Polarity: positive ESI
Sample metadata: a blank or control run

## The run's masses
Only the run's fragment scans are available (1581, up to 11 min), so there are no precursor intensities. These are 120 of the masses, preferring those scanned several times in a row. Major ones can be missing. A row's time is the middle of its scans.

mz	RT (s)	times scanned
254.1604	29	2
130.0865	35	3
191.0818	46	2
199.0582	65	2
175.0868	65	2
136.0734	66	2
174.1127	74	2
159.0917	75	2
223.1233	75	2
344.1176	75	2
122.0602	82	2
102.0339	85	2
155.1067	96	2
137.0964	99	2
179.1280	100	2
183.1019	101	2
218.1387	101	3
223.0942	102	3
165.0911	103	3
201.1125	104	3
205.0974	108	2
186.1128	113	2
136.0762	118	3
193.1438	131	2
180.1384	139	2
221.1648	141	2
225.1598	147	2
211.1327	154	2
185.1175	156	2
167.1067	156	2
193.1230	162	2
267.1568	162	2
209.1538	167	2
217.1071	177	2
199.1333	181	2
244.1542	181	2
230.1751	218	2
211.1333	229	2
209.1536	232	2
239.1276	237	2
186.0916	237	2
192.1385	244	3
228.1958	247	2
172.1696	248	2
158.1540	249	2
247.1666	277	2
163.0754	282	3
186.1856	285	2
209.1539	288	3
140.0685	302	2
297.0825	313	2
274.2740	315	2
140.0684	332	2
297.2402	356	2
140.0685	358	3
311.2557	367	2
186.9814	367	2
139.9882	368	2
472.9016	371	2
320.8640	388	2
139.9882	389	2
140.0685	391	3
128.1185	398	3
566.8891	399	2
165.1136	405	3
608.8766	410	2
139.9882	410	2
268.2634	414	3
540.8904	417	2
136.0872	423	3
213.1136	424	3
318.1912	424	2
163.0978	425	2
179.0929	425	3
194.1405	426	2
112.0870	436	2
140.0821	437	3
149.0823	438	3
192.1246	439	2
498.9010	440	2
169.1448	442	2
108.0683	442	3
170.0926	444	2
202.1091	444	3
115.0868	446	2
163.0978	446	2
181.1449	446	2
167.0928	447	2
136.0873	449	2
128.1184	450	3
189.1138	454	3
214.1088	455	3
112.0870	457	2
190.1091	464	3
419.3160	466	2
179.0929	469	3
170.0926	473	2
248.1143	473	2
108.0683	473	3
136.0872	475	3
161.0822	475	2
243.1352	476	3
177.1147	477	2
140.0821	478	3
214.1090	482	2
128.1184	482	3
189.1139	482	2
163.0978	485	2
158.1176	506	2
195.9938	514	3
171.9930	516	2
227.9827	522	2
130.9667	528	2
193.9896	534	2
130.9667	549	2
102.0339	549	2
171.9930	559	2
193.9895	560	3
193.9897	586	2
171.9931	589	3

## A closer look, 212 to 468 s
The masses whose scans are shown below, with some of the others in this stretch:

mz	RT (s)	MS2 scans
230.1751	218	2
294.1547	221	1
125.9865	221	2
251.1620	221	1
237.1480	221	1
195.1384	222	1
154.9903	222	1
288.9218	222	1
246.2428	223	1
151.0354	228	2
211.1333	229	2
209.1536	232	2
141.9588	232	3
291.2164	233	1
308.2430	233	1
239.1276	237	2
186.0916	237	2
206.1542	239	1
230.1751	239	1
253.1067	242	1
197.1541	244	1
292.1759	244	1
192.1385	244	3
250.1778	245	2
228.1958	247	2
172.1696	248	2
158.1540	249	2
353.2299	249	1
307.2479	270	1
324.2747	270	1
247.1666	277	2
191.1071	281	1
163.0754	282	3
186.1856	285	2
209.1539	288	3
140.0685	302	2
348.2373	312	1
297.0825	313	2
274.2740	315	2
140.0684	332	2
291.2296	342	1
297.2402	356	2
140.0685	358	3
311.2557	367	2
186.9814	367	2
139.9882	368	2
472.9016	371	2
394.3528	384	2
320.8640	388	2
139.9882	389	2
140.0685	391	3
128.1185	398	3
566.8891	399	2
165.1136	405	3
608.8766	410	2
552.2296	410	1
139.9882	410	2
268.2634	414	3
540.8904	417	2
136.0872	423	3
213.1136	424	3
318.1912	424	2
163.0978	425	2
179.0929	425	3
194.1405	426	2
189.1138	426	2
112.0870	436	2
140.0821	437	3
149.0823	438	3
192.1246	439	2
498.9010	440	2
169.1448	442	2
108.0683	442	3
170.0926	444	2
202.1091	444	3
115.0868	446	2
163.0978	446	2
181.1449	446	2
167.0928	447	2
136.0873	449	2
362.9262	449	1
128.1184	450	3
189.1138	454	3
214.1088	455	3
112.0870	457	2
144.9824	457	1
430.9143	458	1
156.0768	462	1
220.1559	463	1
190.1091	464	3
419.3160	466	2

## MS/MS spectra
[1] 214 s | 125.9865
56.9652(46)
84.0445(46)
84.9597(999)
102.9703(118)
Reads as calcium adduct ion (CaC3H4NO2+). Estimated probability 0.65.

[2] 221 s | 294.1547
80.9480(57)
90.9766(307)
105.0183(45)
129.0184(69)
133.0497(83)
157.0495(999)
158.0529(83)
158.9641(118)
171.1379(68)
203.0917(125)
Likely Triethyl citrate, CCOC(=O)CC(O)(CC(=O)OCC)C(=O)OCC (C12H20O7, [M+NH4]+). Estimated probability 0.88. Likely class: Carboxylic acids and derivatives.
Ranked candidates for C12H20O7 [M+NH4]+:
- Triethyl citrate, CCOC(=O)CC(O)(CC(=O)OCC)C(=O)OCC, p=0.88
- not listed, p=0.12
Annotated peaks:
- 105.0183 = C3H5O4+ loss of C9H19NO3
- 129.0184 = C5H5O4+
- 133.0497 = C5H9O4+ loss of C7H15NO3
- 157.0495 = C7H9O4+
- 171.1379 = C10H19O2+ loss of C2H5NO5
- 203.0917 = C9H15O5+ loss of C3H9NO2

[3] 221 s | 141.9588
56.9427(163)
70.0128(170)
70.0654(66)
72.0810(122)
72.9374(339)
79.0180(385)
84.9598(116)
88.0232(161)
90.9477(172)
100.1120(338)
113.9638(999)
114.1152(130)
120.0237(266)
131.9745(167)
Reads as iron adduct ion (FeC3H4NO2+). Estimated probability 0.97.

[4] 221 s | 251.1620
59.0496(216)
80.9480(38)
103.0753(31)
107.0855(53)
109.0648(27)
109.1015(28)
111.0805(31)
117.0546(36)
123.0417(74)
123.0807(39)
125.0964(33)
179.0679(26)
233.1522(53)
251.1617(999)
Ion formula probably C13H24NaO3+. Estimated probability 0.68.
Annotated peaks:
- 59.0496 = C3H7O+ loss of C10H17NaO2
- 103.0753 = C5H11O2+ loss of C8H13NaO
- 107.0855 = C8H11+
- 109.0648 = C7H9O+
- 109.1015 = C8H13+ loss of C5H11NaO3
- 111.0805 = C7H11O+ loss of C6H13NaO2
- 117.0546 = C5H9O3+ loss of C8H15Na
- 123.0417 = C5H8NaO2+ loss of C8H16O
- 123.0807 = C8H11O+
- 125.0964 = C8H13O+ loss of C5H11NaO2
- 179.0679 = C8H12NaO3+ loss of C5H12
- 233.1522 = C13H22NaO2+ loss of H2O
- 251.1617 = precursor

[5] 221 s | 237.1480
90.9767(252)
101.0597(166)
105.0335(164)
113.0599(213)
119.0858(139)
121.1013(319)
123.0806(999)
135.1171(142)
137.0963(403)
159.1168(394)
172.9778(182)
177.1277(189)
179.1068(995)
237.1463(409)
Likely formula C14H20O3 ([M+H]+, ion C14H21O3+). Estimated probability 0.75.
Ranked candidates for C14H20O3 [M+H]+:
- CC(=O)C=C(C)C12OOC(C=C1C)CC2(C)C, p=0.47
- CC(=O)C=C(C)C12OC1(C)C1OC1CC2(C)C, p=0.12
- 4-[5-(4-oxopentan-2-yl)furan-2-yl]pentan-2-one, CC(=O)CC(C)c1ccc(C(C)CC(C)=O)o1, p=0.10
- not listed, p=0.31
Annotated peaks:
- 101.0597 = C5H9O2+ loss of C9H12O
- 105.0335 = C7H5O+ loss of C7H16O2
- 113.0599 = C6H9O2+ loss of C8H12O
- 119.0858 = C9H11+ loss of C5H10O3
- 121.1013 = C9H13+ loss of C5H8O3
- 123.0806 = C8H11O+ loss of C6H10O2
- 135.1171 = C10H15+ loss of C4H6O3
- 137.0963 = C9H13O+ loss of C5H8O2
- 159.1168 = C12H15+ loss of C2H6O3
- 177.1277 = C12H17O+ loss of C2H4O2
- 179.1068 = C11H15O2+ loss of C3H6O
- 237.1463 = precursor

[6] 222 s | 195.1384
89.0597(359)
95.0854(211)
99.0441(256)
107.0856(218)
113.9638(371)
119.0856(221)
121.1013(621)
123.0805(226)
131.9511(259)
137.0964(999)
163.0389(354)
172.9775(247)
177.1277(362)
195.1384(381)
Likely formula C12H18O2 ([M+H]+, ion C12H19O2+). Estimated probability 0.79.
Annotated peaks:
- 95.0854 = C7H11+ loss of C5H8O2
- 99.0441 = C5H7O2+ loss of C7H12
- 107.0856 = C8H11+ loss of C4H8O2
- 119.0856 = C9H11+ loss of C3H8O2
- 121.1013 = C9H13+ loss of C3H6O2
- 123.0805 = C8H11O+ loss of C4H8O
- 137.0964 = C9H13O+ loss of C3H6O
- 177.1277 = C12H17O+ loss of H2O
- 195.1384 = precursor

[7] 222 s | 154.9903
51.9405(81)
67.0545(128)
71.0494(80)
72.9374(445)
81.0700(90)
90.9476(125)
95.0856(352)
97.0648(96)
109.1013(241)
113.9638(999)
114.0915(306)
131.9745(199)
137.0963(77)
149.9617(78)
Reads as iron adduct ion (FeC4H7N2O+). Estimated probability 0.96.

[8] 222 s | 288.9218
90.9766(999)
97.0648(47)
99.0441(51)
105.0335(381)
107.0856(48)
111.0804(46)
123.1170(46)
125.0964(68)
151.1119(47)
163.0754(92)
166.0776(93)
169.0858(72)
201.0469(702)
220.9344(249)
Reads as inorganic or metal-containing ion. This scan alone may not settle the call. Estimated probability 0.78.

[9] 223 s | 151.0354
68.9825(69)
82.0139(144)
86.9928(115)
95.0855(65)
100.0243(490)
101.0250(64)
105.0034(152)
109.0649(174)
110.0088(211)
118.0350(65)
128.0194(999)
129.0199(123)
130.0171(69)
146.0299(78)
Reads as magnesium adduct ion (MgC5H7N2O2+). Estimated probability 0.79.

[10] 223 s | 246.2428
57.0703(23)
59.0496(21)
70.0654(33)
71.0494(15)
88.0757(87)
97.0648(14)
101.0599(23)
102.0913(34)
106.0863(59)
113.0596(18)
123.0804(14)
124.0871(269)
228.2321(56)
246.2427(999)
The ion is C14H32NO2+.

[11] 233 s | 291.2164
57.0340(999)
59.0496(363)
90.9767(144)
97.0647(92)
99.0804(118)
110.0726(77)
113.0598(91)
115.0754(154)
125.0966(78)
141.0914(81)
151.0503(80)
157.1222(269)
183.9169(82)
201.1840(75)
Likely formula C15H30O5 ([M+H]+, ion C15H31O5+). Estimated probability 0.92. Likely class: Organooxygen compounds.
Annotated peaks:
- 57.0340 = C3H5O+
- 59.0496 = C3H7O+
- 97.0647 = C6H9O+
- 99.0804 = C6H11O+ loss of C9H20O4
- 113.0598 = C6H9O2+
- 115.0754 = C6H11O2+ loss of C9H20O3
- 125.0966 = C8H13O+
- 141.0914 = C8H13O2+
- 157.1222 = C9H17O2+ loss of C6H14O3

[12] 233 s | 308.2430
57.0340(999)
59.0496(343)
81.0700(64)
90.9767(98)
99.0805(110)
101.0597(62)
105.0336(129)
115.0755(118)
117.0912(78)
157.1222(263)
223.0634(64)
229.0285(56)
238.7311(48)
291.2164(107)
Comes out with scan 11, and the two masses fit one molecule, C15H30O5, as [M+H]+ there and [M+NH4]+ here. So this ion is probably C15H34NO5+.
Ranked candidates for C15H30O5 [M+NH4]+:
- C=CCOCC(C)OCC(C)OCC(C)OCC(C)O, p=0.44
- 2-[2-[2-(2-prop-2-enoxypropoxy)propoxy]propoxy]propan-1-ol, C=CCOC(C)COC(C)COC(C)COC(C)CO, p=0.09
- CC1COC(C)COC(C)COC(C)COC(C)CO1 (in silico), p=0.03
- not listed, p=0.44
Annotated peaks:
- 57.0340 = C3H5O+
- 59.0496 = C3H7O+
- 81.0700 = C6H9+
- 99.0805 = C6H11O+
- 101.0597 = C5H9O2+
- 105.0336 = C7H5O+
- 115.0755 = C6H11O2+
- 117.0912 = C6H13O2+ loss of C9H21NO3
- 157.1222 = C9H17O2+
- 291.2164 = C15H31O5+ loss of NH3

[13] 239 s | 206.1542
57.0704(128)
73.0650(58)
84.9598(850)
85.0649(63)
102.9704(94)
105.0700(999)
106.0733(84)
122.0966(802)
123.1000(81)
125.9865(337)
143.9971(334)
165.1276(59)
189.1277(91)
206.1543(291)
Likely formula C13H19NO ([M+H]+, ion C13H20NO+). Estimated probability 0.99.
Annotated peaks:
- 57.0704 = C4H9+ loss of C9H11NO
- 73.0650 = C4H9O+ loss of C9H11N
- 85.0649 = C5H9O+ loss of C8H11N
- 105.0700 = C8H9+ loss of C5H11NO
- 122.0966 = C8H12N+ loss of C5H8O
- 165.1276 = C11H17O+ loss of C2H3N
- 189.1277 = C13H17O+ loss of NH3
- 206.1543 = precursor

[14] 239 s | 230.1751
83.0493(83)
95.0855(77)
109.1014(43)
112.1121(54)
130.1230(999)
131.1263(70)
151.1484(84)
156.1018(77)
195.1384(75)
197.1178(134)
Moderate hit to Icaridin, CCC(C)OC(=O)N1CCCCC1CCO; C12H23NO3 as [M+H]+. The formula is firmer than the structure. (Organoheterocyclic compounds / Piperidines).
Annotated peaks:
- 95.0855 = C7H11+ loss of C5H13NO3
- 112.1121 = C7H14N+ loss of C5H10O3
- 130.1230 = C7H16NO+ loss of C5H8O2
- 156.1018 = C8H14NO2+ loss of C4H10O

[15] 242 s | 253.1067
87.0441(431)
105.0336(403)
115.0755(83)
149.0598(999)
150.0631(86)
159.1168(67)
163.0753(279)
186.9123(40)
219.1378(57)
Likely formula C13H16O5 ([M+H]+, ion C13H17O5+). Estimated probability 0.94. Likely class: Benzene and substituted derivatives.
Annotated peaks:
- 87.0441 = C4H7O2+ loss of C9H10O3
- 105.0336 = C7H5O+ loss of C6H12O4
- 115.0755 = C6H11O2+ loss of C7H6O3
- 149.0598 = C9H9O2+ loss of C4H8O3
- 163.0753 = C10H11O2+ loss of C3H6O3

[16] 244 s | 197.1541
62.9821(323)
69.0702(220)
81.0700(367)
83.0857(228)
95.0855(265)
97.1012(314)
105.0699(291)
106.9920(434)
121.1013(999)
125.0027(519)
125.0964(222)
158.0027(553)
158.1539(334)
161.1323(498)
The ion is C12H21O2+. Estimated probability 1.00.
Annotated peaks:
- 69.0702 = C5H9+ loss of C7H12O2
- 81.0700 = C6H9+ loss of C6H12O2
- 83.0857 = C6H11+ loss of C6H10O2
- 95.0855 = C7H11+ loss of C5H10O2
- 97.1012 = C7H13+ loss of C5H8O2
- 105.0699 = C8H9+
- 121.1013 = C9H13+ loss of C3H8O2
- 125.0964 = C8H13O+ loss of C4H8O
- 161.1323 = C12H17+ loss of 2 H2O

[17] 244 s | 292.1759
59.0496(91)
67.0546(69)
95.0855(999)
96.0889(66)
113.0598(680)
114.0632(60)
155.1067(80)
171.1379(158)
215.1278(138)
Likely formula C13H22O6 ([M+NH4]+, ion C13H26NO6+). Estimated probability 0.98. Likely class: Carboxylic acids and derivatives.
Ranked candidates for C13H22O6 [M+NH4]+:
- CC(=O)OC(C)CC(CC(C)OC(C)=O)OC(C)=O (in silico), p=0.08
- 4,5-diacetyloxyheptan-3-yl acetate, CCC(OC(C)=O)C(OC(C)=O)C(CC)OC(C)=O, p=0.04
- (3,5-diacetyloxy-2,4-dimethylpentyl) acetate, CC(=O)OCC(C)C(OC(C)=O)C(C)COC(C)=O, p=0.04
- not listed, p=0.84
Annotated peaks:
- 59.0496 = C3H7O+
- 67.0546 = C5H7+
- 95.0855 = C7H11+ loss of C6H15NO6
- 113.0598 = C6H9O2+ loss of C7H17NO4
- 155.1067 = C9H15O2+ loss of C4H11NO4
- 171.1379 = C10H19O2+ loss of C3H7NO4
- 215.1278 = C11H19O4+ loss of C2H7NO2

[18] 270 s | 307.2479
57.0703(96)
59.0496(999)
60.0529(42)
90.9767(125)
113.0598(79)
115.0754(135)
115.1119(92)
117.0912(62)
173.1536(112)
Likely formula C16H34O5 ([M+H]+, ion C16H35O5+). Estimated probability 0.95. Likely class: Organooxygen compounds.
Annotated peaks:
- 57.0703 = C4H9+
- 59.0496 = C3H7O+
- 113.0598 = C6H9O2+
- 115.0754 = C6H11O2+
- 115.1119 = C7H15O+ loss of C9H20O4
- 117.0912 = C6H13O2+ loss of C10H22O3
- 173.1536 = C10H21O2+ loss of C6H14O3

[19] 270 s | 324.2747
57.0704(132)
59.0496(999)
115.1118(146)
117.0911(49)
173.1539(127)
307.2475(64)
Comes out with scan 18, and the two masses fit one molecule, C16H34O5, as [M+H]+ there and [M+NH4]+ here. That would make the ion C16H38NO5+.
Annotated peaks:
- 57.0704 = C4H9+
- 59.0496 = C3H7O+
- 115.1118 = C7H15O+
- 117.0911 = C6H13O2+
- 173.1539 = C10H21O2+
- 307.2475 = C16H35O5+ loss of NH3

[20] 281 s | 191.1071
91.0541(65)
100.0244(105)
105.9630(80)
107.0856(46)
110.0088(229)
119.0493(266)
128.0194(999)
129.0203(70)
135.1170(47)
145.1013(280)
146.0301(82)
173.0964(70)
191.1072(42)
Ion formula probably C12H15O2+. Possibly formed in the source. Some main peaks are unassigned, so the spectrum may be mixed.

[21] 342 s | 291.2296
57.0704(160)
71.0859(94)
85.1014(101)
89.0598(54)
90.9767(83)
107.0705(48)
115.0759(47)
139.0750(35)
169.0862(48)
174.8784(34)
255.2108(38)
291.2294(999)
The ion is C17H32NaO2+. Another ion of the same compound would help confirm this. Estimated probability 0.97.
Annotated peaks:
- 57.0704 = C4H9+
- 71.0859 = C5H11+
- 85.1014 = C6H13+
- 115.0759 = C6H11O2+ loss of C11H21Na
- 291.2294 = precursor

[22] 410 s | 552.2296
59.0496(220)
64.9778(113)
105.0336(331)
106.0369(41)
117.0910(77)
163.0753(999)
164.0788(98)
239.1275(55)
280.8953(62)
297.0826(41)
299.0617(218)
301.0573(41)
Fragments with one fitting formula: 117.0910 C6H13O2+, 59.0496 C3H7O+.

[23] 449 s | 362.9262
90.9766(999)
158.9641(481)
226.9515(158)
Reads as salt cluster ion. Estimated probability 0.94.

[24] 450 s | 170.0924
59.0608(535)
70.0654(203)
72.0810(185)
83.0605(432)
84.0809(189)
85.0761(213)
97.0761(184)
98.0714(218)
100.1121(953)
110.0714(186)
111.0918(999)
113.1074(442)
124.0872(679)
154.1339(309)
Likely formula C7H11N3O2 ([M+H]+, ion C7H12N3O2+). Estimated probability 0.79.
Ranked candidates:
- 1-Methyl-L-histidine, Cn1cnc(CC(N)C(=O)O)c1 as [M+H]+, p=0.06
- 3-methylhistidine, C[n+]1c[nH]cc1CC(N)C(=O)O as [M+H]+, p=0.06
- 2-(1H-imidazol-5-ylmethylamino)propanoic acid, CC(NCc1cnc[nH]1)C(=O)O as [M+H]+, p=0.04
- not listed, p=0.84
Annotated peaks:
- 59.0608 = C2H7N2+ loss of C5H5NO2
- 70.0654 = C4H8N+ loss of C3H4N2O2
- 72.0810 = C4H10N+ loss of C3H2N2O2
- 83.0605 = C4H7N2+ loss of C3H5NO2
- 84.0809 = C5H10N+ loss of C2H2N2O2
- 85.0761 = C4H9N2+ loss of C3H3NO2
- 97.0761 = C5H9N2+ loss of C2H3NO2
- 98.0714 = C4H8N3+ loss of C3H4O2
- 110.0714 = C5H8N3+ loss of C2H4O2
- 111.0918 = C6H11N2+ loss of CHNO2
- 124.0872 = C6H10N3+ loss of CH2O2

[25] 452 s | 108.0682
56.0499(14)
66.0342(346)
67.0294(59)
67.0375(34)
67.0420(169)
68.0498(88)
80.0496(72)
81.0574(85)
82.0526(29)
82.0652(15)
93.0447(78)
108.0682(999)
Precursor loses HCN to 81.0574. Fragments with one fitting formula: 93.0447 C5H5N2+, 80.0496 C5H6N+, 68.0498 C4H6N+, 67.0294 C3H3N2+, 66.0342 C4H4N+.

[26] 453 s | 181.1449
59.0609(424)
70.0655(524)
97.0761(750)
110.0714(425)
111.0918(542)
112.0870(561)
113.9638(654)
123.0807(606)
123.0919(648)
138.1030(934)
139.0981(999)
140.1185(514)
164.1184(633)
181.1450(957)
The ion is C9H17N4+. This scan alone may not settle the call. Estimated probability 0.96.
Annotated peaks:
- 59.0609 = C2H7N2+ loss of C7H10N2
- 70.0655 = C4H8N+ loss of C5H9N3
- 97.0761 = C5H9N2+ loss of C4H8N2
- 110.0714 = C5H8N3+ loss of C4H9N
- 111.0918 = C6H11N2+ loss of C3H6N2
- 112.0870 = C5H10N3+ loss of C4H7N
- 123.0919 = C7H11N2+ loss of C2H6N2
- 138.1030 = C7H12N3+ loss of C2H5N
- 139.0981 = C6H11N4+ loss of C3H6
- 140.1185 = C7H14N3+ loss of C2H3N
- 164.1184 = C9H14N3+ loss of NH3
- 181.1450 = precursor

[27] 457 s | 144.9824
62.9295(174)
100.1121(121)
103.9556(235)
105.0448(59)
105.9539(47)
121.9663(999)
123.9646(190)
Reads as inorganic or metal-containing ion. Estimated probability 0.80.

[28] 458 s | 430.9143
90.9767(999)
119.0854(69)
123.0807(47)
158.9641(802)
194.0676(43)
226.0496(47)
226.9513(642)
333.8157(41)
Reads as salt cluster ion. Estimated probability 0.84.

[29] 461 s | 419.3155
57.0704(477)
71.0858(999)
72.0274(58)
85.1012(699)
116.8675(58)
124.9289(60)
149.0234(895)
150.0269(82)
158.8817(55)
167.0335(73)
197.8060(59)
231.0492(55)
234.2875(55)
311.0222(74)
Tentative formulas, best first: C26H43O4+, score 0.87. The first would be C26H42O4 as [M+H]+. If C26H43O4+: assigned ions: 167.0335 C8H7O4+, 149.0234 C8H5O3+, 85.1012 C6H13+, 71.0858 C5H11+, 57.0704 C4H9+. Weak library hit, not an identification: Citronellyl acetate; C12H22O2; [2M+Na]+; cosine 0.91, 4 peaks.

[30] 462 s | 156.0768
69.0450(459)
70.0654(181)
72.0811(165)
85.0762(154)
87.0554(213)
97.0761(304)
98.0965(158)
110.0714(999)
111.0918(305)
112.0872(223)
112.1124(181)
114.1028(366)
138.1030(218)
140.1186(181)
[M+H]+ of C6H9N3O2; best candidate, uncertain: histidine, NC(Cc1c[nH]cn1)C(=O)O. Estimated probability 0.62.
Ranked candidates for C6H9N3O2 [M+H]+:
- histidine, NC(Cc1c[nH]cn1)C(=O)O, p=0.62
- not listed, p=0.38
Annotated peaks:
- 69.0450 = C3H5N2+ loss of C3H5NO2
- 70.0654 = C4H8N+ loss of C2H2N2O2
- 72.0811 = C4H10N+ loss of C2N2O2
- 85.0762 = C4H9N2+ loss of C2HNO2
- 87.0554 = C3H7N2O+ loss of C3H3NO
- 97.0761 = C5H9N2+ loss of CHNO2
- 110.0714 = C5H8N3+ loss of CH2O2
- 112.0872 = C5H10N3+ loss of CO2

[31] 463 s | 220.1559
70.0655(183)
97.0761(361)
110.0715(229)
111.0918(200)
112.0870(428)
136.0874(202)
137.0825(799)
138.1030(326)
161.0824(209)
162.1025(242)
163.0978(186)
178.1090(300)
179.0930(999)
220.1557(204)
Ion formula probably C11H18N5+. Estimated probability 0.52.
Annotated peaks:
- 70.0655 = C4H8N+ loss of C7H10N4
- 97.0761 = C5H9N2+ loss of C6H9N3
- 110.0715 = C5H8N3+ loss of C6H10N2
- 111.0918 = C6H11N2+ loss of C5H7N3
- 112.0870 = C5H10N3+ loss of C6H8N2
- 136.0874 = C7H10N3+ loss of C4H8N2
- 137.0825 = C6H9N4+ loss of C5H9N
- 138.1030 = C7H12N3+ loss of C4H6N2
- 161.0824 = C8H9N4+ loss of C3H9N
- 162.1025 = C9H12N3+ loss of C2H6N2
- 163.0978 = C8H11N4+ loss of C3H7N
- 178.1090 = C8H12N5+ loss of C3H6
- 220.1557 = precursor

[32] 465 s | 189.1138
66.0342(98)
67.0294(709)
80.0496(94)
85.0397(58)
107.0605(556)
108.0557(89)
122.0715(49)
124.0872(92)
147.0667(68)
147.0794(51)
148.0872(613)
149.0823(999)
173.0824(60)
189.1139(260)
Ion formula probably C10H13N4+. This scan alone may not settle the call. Estimated probability 0.87.
Annotated peaks:
- 66.0342 = C4H4N+ loss of C6H9N3
- 67.0294 = C3H3N2+ loss of C7H10N2
- 80.0496 = C5H6N+ loss of C5H7N3
- 107.0605 = C6H7N2+ loss of C4H6N2
- 108.0557 = C5H6N3+ loss of C5H7N
- 122.0715 = C6H8N3+ loss of C4H5N
- 124.0872 = C6H10N3+ loss of C4H3N
- 147.0667 = C7H7N4+ loss of C3H6
- 148.0872 = C8H10N3+ loss of C2H3N
- 149.0823 = C7H9N4+ loss of C3H4
- 173.0824 = C9H9N4+ loss of CH4
- 189.1139 = precursor

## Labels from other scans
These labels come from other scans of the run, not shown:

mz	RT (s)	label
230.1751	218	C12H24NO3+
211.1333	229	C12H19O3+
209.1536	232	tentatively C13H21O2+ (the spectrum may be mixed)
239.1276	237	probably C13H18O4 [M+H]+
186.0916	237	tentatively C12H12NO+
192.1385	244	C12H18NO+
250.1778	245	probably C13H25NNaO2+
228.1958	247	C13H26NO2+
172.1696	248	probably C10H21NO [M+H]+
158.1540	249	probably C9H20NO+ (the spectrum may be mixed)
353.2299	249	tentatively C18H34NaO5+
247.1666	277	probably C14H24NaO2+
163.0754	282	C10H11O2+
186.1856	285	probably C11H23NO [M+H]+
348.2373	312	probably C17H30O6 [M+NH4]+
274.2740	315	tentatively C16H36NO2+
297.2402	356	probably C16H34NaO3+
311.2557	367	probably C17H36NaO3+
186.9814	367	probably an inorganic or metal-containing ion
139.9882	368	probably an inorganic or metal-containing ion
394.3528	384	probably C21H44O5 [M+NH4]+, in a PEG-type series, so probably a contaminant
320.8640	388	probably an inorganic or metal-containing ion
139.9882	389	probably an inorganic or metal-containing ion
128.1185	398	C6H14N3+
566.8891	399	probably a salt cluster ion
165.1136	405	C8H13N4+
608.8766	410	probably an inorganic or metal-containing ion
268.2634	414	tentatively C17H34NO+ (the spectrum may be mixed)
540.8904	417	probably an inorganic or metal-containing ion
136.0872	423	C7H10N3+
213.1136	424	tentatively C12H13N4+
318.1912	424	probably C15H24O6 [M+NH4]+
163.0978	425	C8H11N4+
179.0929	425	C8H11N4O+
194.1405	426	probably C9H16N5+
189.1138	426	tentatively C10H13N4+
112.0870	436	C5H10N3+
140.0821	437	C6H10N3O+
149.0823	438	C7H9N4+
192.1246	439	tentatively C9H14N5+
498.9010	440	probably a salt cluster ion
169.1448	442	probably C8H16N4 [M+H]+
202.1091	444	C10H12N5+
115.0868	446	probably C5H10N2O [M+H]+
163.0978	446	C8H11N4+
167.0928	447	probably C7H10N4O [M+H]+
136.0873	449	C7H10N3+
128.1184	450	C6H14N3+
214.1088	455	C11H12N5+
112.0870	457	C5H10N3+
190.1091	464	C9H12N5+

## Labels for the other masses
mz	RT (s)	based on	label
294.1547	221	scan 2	likely Triethyl citrate, C12H20O7 [M+NH4]+, usually a lab contaminant
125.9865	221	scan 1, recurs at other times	probably a calcium adduct ion (perhaps background, or a peak's tail)
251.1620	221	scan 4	tentatively C13H24NaO3+
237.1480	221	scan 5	probably C14H20O3 [M+H]+
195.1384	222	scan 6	probably C12H18O2 [M+H]+
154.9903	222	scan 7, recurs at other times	probably an iron adduct ion (perhaps background, or a peak's tail)
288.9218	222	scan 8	probably an inorganic or metal-containing ion
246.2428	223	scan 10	probably C14H32NO2+
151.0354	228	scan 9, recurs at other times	probably a magnesium adduct ion (perhaps background, or a peak's tail)
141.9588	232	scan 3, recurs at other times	probably an iron adduct ion (perhaps background, or a peak's tail)
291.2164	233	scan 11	probably C15H30O5 [M+H]+
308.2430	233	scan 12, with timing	probably [M+NH4]+ of the molecule that gives 291.2164 (C15H30O5)
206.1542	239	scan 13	probably C13H19NO [M+H]+
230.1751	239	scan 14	tentatively Icaridin or an isomer, C12H23NO3 [M+H]+
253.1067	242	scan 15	probably C13H16O5 [M+H]+
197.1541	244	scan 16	C12H21O2+
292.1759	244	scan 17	probably C13H22O6 [M+NH4]+
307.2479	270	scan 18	probably C16H34O5 [M+H]+
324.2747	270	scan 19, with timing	probably [M+NH4]+ of the molecule that gives 307.2479 (C16H34O5)
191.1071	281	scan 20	tentatively C12H15O2+ (the spectrum may be mixed)
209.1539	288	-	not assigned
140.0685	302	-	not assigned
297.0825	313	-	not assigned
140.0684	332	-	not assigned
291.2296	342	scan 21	probably C17H32NaO2+
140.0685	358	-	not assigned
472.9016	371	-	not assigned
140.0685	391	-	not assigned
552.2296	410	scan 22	not assigned
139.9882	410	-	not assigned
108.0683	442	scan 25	not assigned
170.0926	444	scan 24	probably C7H11N3O2 [M+H]+
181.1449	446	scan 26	probably C9H17N4+
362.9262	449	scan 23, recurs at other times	probably a salt cluster ion (perhaps background, or a peak's tail)
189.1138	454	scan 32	tentatively C10H13N4+
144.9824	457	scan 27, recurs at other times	probably an inorganic or metal-containing ion (perhaps background, or a peak's tail)
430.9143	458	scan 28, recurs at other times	probably a salt cluster ion (perhaps background, or a peak's tail)
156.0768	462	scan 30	tentatively histidine, C6H9N3O2 [M+H]+
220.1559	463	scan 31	tentatively C11H18N5+
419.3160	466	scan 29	not assigned

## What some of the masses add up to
- At 233 s, 2 masses probably come from one molecule, C15H30O5: 291.2164 [M+H]+ and 308.2430 [M+NH4]+.
- At 270 s, 2 masses probably come from one molecule, C16H34O5: 307.2479 [M+H]+ and 324.2747 [M+NH4]+.